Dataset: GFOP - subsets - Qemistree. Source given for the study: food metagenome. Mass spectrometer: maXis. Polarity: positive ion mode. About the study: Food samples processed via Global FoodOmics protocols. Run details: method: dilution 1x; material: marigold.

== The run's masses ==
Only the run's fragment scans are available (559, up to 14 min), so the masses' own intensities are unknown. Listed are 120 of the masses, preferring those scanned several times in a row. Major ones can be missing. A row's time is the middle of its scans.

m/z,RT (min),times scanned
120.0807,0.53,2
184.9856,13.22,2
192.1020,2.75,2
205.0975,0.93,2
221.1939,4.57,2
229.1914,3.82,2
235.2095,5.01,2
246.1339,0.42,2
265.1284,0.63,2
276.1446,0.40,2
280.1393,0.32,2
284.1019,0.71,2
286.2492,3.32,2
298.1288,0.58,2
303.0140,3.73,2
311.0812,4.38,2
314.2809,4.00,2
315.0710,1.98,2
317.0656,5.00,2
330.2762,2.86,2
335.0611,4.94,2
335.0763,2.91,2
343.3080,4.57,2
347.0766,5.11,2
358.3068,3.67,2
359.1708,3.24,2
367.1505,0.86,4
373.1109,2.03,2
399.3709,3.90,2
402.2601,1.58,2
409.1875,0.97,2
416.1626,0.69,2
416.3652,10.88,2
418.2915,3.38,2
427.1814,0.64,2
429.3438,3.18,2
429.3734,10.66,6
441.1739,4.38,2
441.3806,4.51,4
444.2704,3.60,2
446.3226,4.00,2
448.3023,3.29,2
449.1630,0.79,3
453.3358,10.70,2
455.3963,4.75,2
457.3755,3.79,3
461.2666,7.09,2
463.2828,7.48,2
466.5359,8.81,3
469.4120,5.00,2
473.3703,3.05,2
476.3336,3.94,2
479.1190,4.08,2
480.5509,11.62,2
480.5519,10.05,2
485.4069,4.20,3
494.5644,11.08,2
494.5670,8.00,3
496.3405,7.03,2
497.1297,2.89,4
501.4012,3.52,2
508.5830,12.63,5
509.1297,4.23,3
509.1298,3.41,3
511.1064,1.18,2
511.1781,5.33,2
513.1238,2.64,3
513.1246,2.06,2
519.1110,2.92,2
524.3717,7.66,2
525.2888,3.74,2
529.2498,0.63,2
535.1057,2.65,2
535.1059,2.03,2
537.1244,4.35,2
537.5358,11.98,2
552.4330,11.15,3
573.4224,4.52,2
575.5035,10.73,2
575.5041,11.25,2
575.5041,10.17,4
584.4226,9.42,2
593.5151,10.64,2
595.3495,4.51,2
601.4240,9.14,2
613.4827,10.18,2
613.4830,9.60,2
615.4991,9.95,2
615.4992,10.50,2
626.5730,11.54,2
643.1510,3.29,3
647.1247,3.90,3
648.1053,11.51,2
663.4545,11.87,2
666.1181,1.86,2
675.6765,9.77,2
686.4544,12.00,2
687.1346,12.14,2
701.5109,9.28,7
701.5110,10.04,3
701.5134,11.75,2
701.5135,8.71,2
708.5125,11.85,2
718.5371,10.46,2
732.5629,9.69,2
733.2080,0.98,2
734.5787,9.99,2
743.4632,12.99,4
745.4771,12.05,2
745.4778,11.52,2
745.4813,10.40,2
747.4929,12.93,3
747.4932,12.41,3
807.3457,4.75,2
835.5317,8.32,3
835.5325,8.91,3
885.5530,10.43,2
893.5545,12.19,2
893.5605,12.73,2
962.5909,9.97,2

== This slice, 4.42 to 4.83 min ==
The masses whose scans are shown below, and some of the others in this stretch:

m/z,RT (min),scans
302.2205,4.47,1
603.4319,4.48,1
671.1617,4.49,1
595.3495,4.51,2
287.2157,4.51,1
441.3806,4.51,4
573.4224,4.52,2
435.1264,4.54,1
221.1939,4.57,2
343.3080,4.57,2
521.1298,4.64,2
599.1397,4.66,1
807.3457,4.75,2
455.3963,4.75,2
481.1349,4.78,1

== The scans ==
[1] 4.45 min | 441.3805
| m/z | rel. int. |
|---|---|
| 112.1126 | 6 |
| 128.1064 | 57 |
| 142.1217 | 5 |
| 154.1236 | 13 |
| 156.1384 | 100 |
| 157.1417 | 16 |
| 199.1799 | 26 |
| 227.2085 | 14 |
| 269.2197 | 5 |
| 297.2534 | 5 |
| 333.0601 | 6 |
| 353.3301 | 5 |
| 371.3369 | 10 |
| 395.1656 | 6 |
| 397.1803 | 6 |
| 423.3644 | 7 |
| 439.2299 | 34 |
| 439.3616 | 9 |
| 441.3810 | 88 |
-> Ion C24H49N4O3+, likely [M+H]+ of C24H48N4O3; structure open. This scan alone may not settle the call.
Annotated peaks: 112.1126 C7H14N+; 128.1064 C7H14NO+; 142.1217 C8H16NO+; 156.1384 C9H18NO+; 199.1799 C11H23N2O+; 297.2534 C17H33N2O2+; 371.3369 C20H43N4O2+ loss of C4H6O; 441.3810 C24H49N4O3+ (precursor)

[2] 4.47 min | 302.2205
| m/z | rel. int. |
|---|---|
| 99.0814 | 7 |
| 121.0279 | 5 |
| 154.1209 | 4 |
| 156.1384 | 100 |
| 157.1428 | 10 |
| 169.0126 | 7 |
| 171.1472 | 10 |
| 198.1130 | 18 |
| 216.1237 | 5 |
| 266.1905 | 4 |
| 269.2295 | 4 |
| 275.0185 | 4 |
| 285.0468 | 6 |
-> Small ions: 156.1384 C9H18NO+. No formula scored well. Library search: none.

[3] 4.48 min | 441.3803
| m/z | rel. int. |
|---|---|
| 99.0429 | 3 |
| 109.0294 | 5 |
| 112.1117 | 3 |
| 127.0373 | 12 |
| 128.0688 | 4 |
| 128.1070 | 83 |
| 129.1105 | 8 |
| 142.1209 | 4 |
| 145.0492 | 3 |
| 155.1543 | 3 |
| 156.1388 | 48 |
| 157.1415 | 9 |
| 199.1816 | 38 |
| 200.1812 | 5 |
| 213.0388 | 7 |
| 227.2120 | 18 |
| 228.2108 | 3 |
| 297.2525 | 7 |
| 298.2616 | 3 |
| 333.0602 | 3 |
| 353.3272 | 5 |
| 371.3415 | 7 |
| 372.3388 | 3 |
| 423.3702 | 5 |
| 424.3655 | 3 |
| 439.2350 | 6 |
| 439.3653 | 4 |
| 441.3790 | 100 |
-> Ion C24H49N4O3+, likely [M+H]+ of C24H48N4O3; structure open. This scan alone may not settle the call.
Annotated peaks: 127.0373 C4H5N3O2+•; 128.1070 C7H14NO+; 155.1543 C9H19N2+; 156.1388 C9H18NO+; 227.2120 C13H27N2O+; 297.2525 C17H33N2O2+; 353.3272 C20H41N4O+ loss of C4H8O2; 423.3702 C24H47N4O2+ loss of H2O; 441.3790 C24H49N4O3+ (precursor)

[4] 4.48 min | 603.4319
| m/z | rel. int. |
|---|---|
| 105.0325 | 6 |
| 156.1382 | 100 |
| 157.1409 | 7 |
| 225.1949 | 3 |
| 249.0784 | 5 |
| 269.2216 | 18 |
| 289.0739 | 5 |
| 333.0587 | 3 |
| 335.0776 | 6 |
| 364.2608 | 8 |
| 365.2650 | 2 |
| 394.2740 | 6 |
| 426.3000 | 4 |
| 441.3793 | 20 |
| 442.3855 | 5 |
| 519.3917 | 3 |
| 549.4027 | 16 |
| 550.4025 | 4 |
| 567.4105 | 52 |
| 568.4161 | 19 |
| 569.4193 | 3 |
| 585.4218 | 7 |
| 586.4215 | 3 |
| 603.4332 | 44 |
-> Mass differences fit 2 H2O to 567.4105, C6H10O5 to 441.3793. Small ions: 156.1382 C9H18NO+. No formula scored well. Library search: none.

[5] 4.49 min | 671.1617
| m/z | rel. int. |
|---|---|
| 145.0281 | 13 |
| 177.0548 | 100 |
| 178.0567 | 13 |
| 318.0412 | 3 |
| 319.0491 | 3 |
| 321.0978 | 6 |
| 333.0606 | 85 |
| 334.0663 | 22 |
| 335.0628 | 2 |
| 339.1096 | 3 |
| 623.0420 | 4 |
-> Tentatively Patuletin 3-(6''-(E)-feruloylglucoside), COc1cc(C=CC(=O)OCC2OC(Oc3c(-c4ccc(O)c(O)c4)oc4cc(O)c(OC)c(O)c4c3=O)C(O)C(O)C2O)ccc1O or a related isomer (C32H30O16, [M+H]+). Class: Flavonoids.
Ranked candidates for C32H30O16 [M+H]+: 0.15 Patuletin 3-(6''-(E)-feruloylglucoside), COc1cc(C=CC(=O)OCC2OC(Oc3c(-c4ccc(O)c(O)c4)oc4cc(O)c(OC)c(O)c4c3=O)C(O)C(O)C2O)ccc1O; 0.07 COc1cc(C=CC(=O)OCC2OC(Oc3cc4oc(-c5ccc(O)c(O)c5)c(O)c(=O)c4c(O)c3OC)C(O)C(O)C2O)ccc1O (in silico); 0.78 other
Annotated peaks: 145.0281 C9H5O2+; 177.0548 C10H9O3+; 333.0606 C16H13O8+

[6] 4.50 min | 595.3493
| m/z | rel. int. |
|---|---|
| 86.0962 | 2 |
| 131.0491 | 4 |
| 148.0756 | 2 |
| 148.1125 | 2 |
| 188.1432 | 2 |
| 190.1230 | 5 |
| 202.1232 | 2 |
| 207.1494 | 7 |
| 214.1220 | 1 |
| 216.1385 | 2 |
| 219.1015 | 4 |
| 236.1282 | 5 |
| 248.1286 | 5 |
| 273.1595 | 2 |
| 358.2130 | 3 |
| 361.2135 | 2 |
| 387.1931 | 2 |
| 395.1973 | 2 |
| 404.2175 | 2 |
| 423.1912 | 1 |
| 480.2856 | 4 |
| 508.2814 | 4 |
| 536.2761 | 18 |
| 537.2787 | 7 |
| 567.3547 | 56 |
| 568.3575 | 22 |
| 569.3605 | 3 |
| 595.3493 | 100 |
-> Best ion formula, uncertain: C33H47N4O6+.
Annotated peaks: 131.0491 C9H7O+; 190.1230 C12H16NO+; 207.1494 C12H19N2O+; 219.1015 C13H15O3+; 236.1282 C13H18NO3+; 248.1286 C14H18NO3+; 273.1595 C16H21N2O2+; 358.2130 C20H28N3O3+; 480.2856 C28H38N3O4+; 536.2761 C30H38N3O6+ loss of C3H9N; 567.3547 C32H47N4O5+ loss of CO; 595.3493 C33H47N4O6+ (precursor)

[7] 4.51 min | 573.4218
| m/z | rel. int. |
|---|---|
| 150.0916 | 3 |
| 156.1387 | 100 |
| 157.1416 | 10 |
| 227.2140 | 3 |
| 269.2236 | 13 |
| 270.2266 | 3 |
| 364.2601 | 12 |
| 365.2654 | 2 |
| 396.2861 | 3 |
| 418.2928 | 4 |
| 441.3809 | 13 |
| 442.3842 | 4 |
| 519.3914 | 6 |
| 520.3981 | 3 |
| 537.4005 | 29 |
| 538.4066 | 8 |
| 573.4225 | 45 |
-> Mass differences fit 2 H2O to 537.4005. Small ions: 156.1387 C9H18NO+. No formula scored well. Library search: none.

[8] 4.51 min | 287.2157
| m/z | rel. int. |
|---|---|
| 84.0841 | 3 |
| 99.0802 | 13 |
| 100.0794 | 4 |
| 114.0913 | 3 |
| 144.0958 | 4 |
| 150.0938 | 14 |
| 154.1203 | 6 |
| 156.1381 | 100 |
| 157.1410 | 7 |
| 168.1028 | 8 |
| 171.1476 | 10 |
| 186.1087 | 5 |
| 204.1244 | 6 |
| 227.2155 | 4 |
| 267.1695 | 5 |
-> Small ions: 156.1381 C9H18NO+, 99.0802 C6H11O+. Ranked ion formulas (unconfirmed): C15H31N2OS+, score 0.14. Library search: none.

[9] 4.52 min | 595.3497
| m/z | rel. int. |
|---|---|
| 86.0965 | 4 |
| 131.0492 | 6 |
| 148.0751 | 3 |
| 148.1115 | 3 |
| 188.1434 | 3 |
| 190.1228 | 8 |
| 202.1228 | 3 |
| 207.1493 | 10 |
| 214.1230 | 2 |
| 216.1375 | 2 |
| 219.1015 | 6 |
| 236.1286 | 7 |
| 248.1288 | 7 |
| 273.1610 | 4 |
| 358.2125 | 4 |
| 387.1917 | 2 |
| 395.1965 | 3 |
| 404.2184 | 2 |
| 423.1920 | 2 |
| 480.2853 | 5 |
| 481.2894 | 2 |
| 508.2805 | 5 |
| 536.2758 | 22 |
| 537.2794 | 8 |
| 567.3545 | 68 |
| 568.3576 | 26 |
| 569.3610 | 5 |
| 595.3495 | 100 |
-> Best ion formula, uncertain: C33H47N4O6+.
Annotated peaks: 86.0965 C5H12N+; 131.0492 C9H7O+; 188.1434 C13H18N+; 190.1228 C12H16NO+; 202.1228 C13H16NO+; 207.1493 C12H19N2O+; 219.1015 C13H15O3+; 236.1286 C13H18NO3+; 248.1288 C14H18NO3+; 358.2125 C20H28N3O3+; 395.1965 C23H27N2O4+; 480.2853 C28H38N3O4+; 508.2805 C29H38N3O5+ loss of C4H9NO; 536.2758 C30H38N3O6+ loss of C3H9N; 567.3545 C32H47N4O5+ loss of CO; 595.3495 C33H47N4O6+ (precursor)

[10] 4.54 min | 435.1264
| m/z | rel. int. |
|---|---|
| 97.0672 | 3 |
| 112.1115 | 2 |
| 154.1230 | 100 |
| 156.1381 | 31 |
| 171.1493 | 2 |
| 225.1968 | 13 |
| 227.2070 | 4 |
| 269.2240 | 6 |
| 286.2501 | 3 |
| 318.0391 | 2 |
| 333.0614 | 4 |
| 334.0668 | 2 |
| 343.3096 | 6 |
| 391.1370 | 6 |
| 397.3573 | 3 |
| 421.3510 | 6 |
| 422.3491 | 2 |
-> Composition C19H24NaO10+; not identified further. This scan alone may not settle the call. Some main peaks are unassigned, so the spectrum may be mixed.

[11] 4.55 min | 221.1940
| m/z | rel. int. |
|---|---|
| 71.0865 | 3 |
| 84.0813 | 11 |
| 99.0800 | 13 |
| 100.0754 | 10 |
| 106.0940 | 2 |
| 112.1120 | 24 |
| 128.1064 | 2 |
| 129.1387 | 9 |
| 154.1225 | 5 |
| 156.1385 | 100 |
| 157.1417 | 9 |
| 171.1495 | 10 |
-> No formula scored well. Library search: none.

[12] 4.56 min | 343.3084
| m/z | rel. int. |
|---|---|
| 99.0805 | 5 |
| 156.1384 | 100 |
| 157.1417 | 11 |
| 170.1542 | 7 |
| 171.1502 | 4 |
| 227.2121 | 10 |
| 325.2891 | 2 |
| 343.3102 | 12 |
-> Small ions: 170.1542 C10H20NO+, 156.1384 C9H18NO+, 99.0805 C6H11O+. No formula scored well. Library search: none.

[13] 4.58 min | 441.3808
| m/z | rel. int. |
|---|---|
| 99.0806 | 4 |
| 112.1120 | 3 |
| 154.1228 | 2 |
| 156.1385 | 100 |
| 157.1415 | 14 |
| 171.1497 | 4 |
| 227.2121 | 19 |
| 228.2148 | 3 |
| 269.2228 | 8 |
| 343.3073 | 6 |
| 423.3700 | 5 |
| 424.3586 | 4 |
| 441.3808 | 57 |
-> Ion C24H49N4O3+, likely [M+H]+ of C24H48N4O3; structure open.
Annotated peaks: 99.0806 C6H11O+; 156.1385 C9H18NO+; 227.2121 C13H27N2O+; 269.2228 C15H29N2O2+; 343.3073 C18H39N4O2+ loss of C6H10O; 423.3700 C24H47N4O2+ loss of H2O; 441.3808 C24H49N4O3+ (precursor)

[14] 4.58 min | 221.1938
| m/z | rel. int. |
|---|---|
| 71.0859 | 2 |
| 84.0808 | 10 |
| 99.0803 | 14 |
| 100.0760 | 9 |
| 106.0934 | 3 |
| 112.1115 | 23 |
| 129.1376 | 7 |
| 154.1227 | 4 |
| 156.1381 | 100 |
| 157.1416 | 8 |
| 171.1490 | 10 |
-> No formula scored well. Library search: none.

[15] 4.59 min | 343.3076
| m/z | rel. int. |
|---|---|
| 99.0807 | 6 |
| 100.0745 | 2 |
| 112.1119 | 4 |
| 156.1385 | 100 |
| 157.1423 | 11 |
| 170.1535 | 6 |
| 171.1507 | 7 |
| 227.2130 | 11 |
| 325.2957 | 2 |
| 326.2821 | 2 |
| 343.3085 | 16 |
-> Ranked ion formulas (unconfirmed): C18H39N4O2+, score 0.76. Top candidate: [M+H]+ of C18H38N4O2. Under C18H39N4O2+: assigned ions: 170.1535 C10H20NO+, 156.1385 C9H18NO+, 99.0807 C6H11O+. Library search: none.

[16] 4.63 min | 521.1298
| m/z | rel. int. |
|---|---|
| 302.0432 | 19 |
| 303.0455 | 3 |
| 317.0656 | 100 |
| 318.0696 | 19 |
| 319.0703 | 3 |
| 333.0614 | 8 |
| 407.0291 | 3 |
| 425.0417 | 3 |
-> Ion C24H25O13+, likely [M+H]+ of C24H24O13; structure open. Class: Flavonoids.
Annotated peaks: 317.0656 C16H13O7+

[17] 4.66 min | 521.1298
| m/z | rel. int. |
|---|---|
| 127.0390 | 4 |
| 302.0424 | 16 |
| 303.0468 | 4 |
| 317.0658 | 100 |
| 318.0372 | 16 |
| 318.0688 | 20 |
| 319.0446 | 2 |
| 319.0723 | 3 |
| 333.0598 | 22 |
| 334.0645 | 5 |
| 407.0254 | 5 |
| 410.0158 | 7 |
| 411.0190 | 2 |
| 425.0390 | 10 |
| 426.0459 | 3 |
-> Composition C24H25O13+; not identified further. Class: Flavonoids.
Annotated peaks: 302.0424 C15H10O7+•; 317.0658 C16H13O7+; 318.0372 C15H10O8+•; 333.0598 C16H13O8+; 407.0254 C17H11O12+

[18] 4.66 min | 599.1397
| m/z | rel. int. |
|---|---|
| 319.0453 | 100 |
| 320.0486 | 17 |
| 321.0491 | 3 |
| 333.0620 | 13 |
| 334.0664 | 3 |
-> Ranked ion formulas (unconfirmed): C24H32NaO14S+, score 0.31. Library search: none.

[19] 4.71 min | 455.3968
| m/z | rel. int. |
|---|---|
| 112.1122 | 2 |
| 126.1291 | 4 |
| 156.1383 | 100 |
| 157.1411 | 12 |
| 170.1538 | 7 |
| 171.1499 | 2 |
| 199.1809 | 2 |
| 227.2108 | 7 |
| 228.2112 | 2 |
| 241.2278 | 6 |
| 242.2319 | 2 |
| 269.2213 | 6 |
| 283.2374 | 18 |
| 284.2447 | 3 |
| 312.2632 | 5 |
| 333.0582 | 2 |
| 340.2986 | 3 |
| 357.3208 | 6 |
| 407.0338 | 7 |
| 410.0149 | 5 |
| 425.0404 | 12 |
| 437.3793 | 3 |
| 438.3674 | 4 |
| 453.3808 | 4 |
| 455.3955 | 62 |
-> Ranked ion formulas (unconfirmed): C25H51N4O3+, score 0.89. Top candidate: [M+H]+ of C25H50N4O3. Under C25H51N4O3+: fragment formulas: 283.2374 C16H31N2O2+, 269.2213 C15H29N2O2+, 241.2278 C14H29N2O+, 227.2108 C13H27N2O+, 170.1538 C10H20NO+, 156.1383 C9H18NO+. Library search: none.

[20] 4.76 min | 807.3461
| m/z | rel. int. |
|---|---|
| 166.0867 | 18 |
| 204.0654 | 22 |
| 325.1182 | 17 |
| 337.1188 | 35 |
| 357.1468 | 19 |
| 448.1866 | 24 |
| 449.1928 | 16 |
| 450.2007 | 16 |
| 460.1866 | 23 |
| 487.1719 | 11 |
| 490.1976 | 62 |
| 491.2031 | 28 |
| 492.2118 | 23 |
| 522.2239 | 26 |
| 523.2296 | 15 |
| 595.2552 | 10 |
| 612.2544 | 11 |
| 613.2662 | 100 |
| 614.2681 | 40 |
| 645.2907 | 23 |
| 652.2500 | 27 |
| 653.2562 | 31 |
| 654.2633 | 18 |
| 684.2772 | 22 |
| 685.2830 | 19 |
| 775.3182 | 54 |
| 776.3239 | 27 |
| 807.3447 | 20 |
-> Ion C41H51N4O13+, likely [M+H]+ of C41H50N4O13; structure open. Class: Tetrapyrroles and derivatives.
Ranked candidates for C41H50N4O13 [M+H]+: 0.50 C=CC1=C(C)C(Cc2[nH]c(C3c4[nH]c(Cc5[nH]c(C=O)c(C)c5CCOC5OC(CO)C(O)C(O)C5O)c(C)c4C(=O)C3C(=O)OC)c(CCC(=O)O)c2C)NC1=O; 0.50 other
Annotated peaks: 166.0867 C9H12NO2+; 204.0654 C11H10NO3+; 325.1182 C18H17N2O4+; 337.1188 C19H17N2O4+; 357.1468 C22H19N3O2+•; 448.1866 C25H26N3O5+; 449.1928 C22H29N2O8+; 450.2007 C25H28N3O5+; 460.1866 C26H26N3O5+; 487.1719 C24H27N2O9+; 490.1976 C27H28N3O6+; 492.2118 C27H30N3O6+; 522.2239 C28H32N3O7+; 523.2296 C25H35N2O10+; 612.2544 C31H38N3O10+; 613.2662 C34H37N4O7+; 652.2500 C33H38N3O11+; 653.2562 C33H39N3O11+•; 654.2633 C33H40N3O11+; 775.3182 C40H47N4O12+ loss of CH4O; 807.3447 C41H51N4O13+ (precursor)

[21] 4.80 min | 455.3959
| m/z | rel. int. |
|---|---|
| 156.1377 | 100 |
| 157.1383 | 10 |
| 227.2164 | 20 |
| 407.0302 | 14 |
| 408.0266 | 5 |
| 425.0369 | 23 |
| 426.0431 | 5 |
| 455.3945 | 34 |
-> Small ions: 156.1377 C9H18NO+. Ranked ion formulas (unconfirmed): C25H51N4O3+, score 0.13. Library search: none.

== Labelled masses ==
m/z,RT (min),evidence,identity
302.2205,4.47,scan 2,unlabelled
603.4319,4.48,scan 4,unlabelled
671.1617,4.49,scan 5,"tentatively Patuletin 3-(6''-(E)-feruloylglucoside) or an isomer, C32H30O16 [M+H]+"
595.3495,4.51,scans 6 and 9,tentatively C33H47N4O6+
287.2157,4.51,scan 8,unlabelled
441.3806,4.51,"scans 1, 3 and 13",probably C24H48N4O3 [M+H]+
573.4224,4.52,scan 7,unlabelled
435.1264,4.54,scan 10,probably C19H24NaO10+ (the spectrum may be mixed)
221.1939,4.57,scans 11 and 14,unlabelled
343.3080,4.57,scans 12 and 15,unlabelled
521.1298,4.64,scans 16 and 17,probably C24H24O13 [M+H]+
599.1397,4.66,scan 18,unlabelled
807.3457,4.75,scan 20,probably C41H50N4O13 [M+H]+
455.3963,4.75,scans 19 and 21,unlabelled
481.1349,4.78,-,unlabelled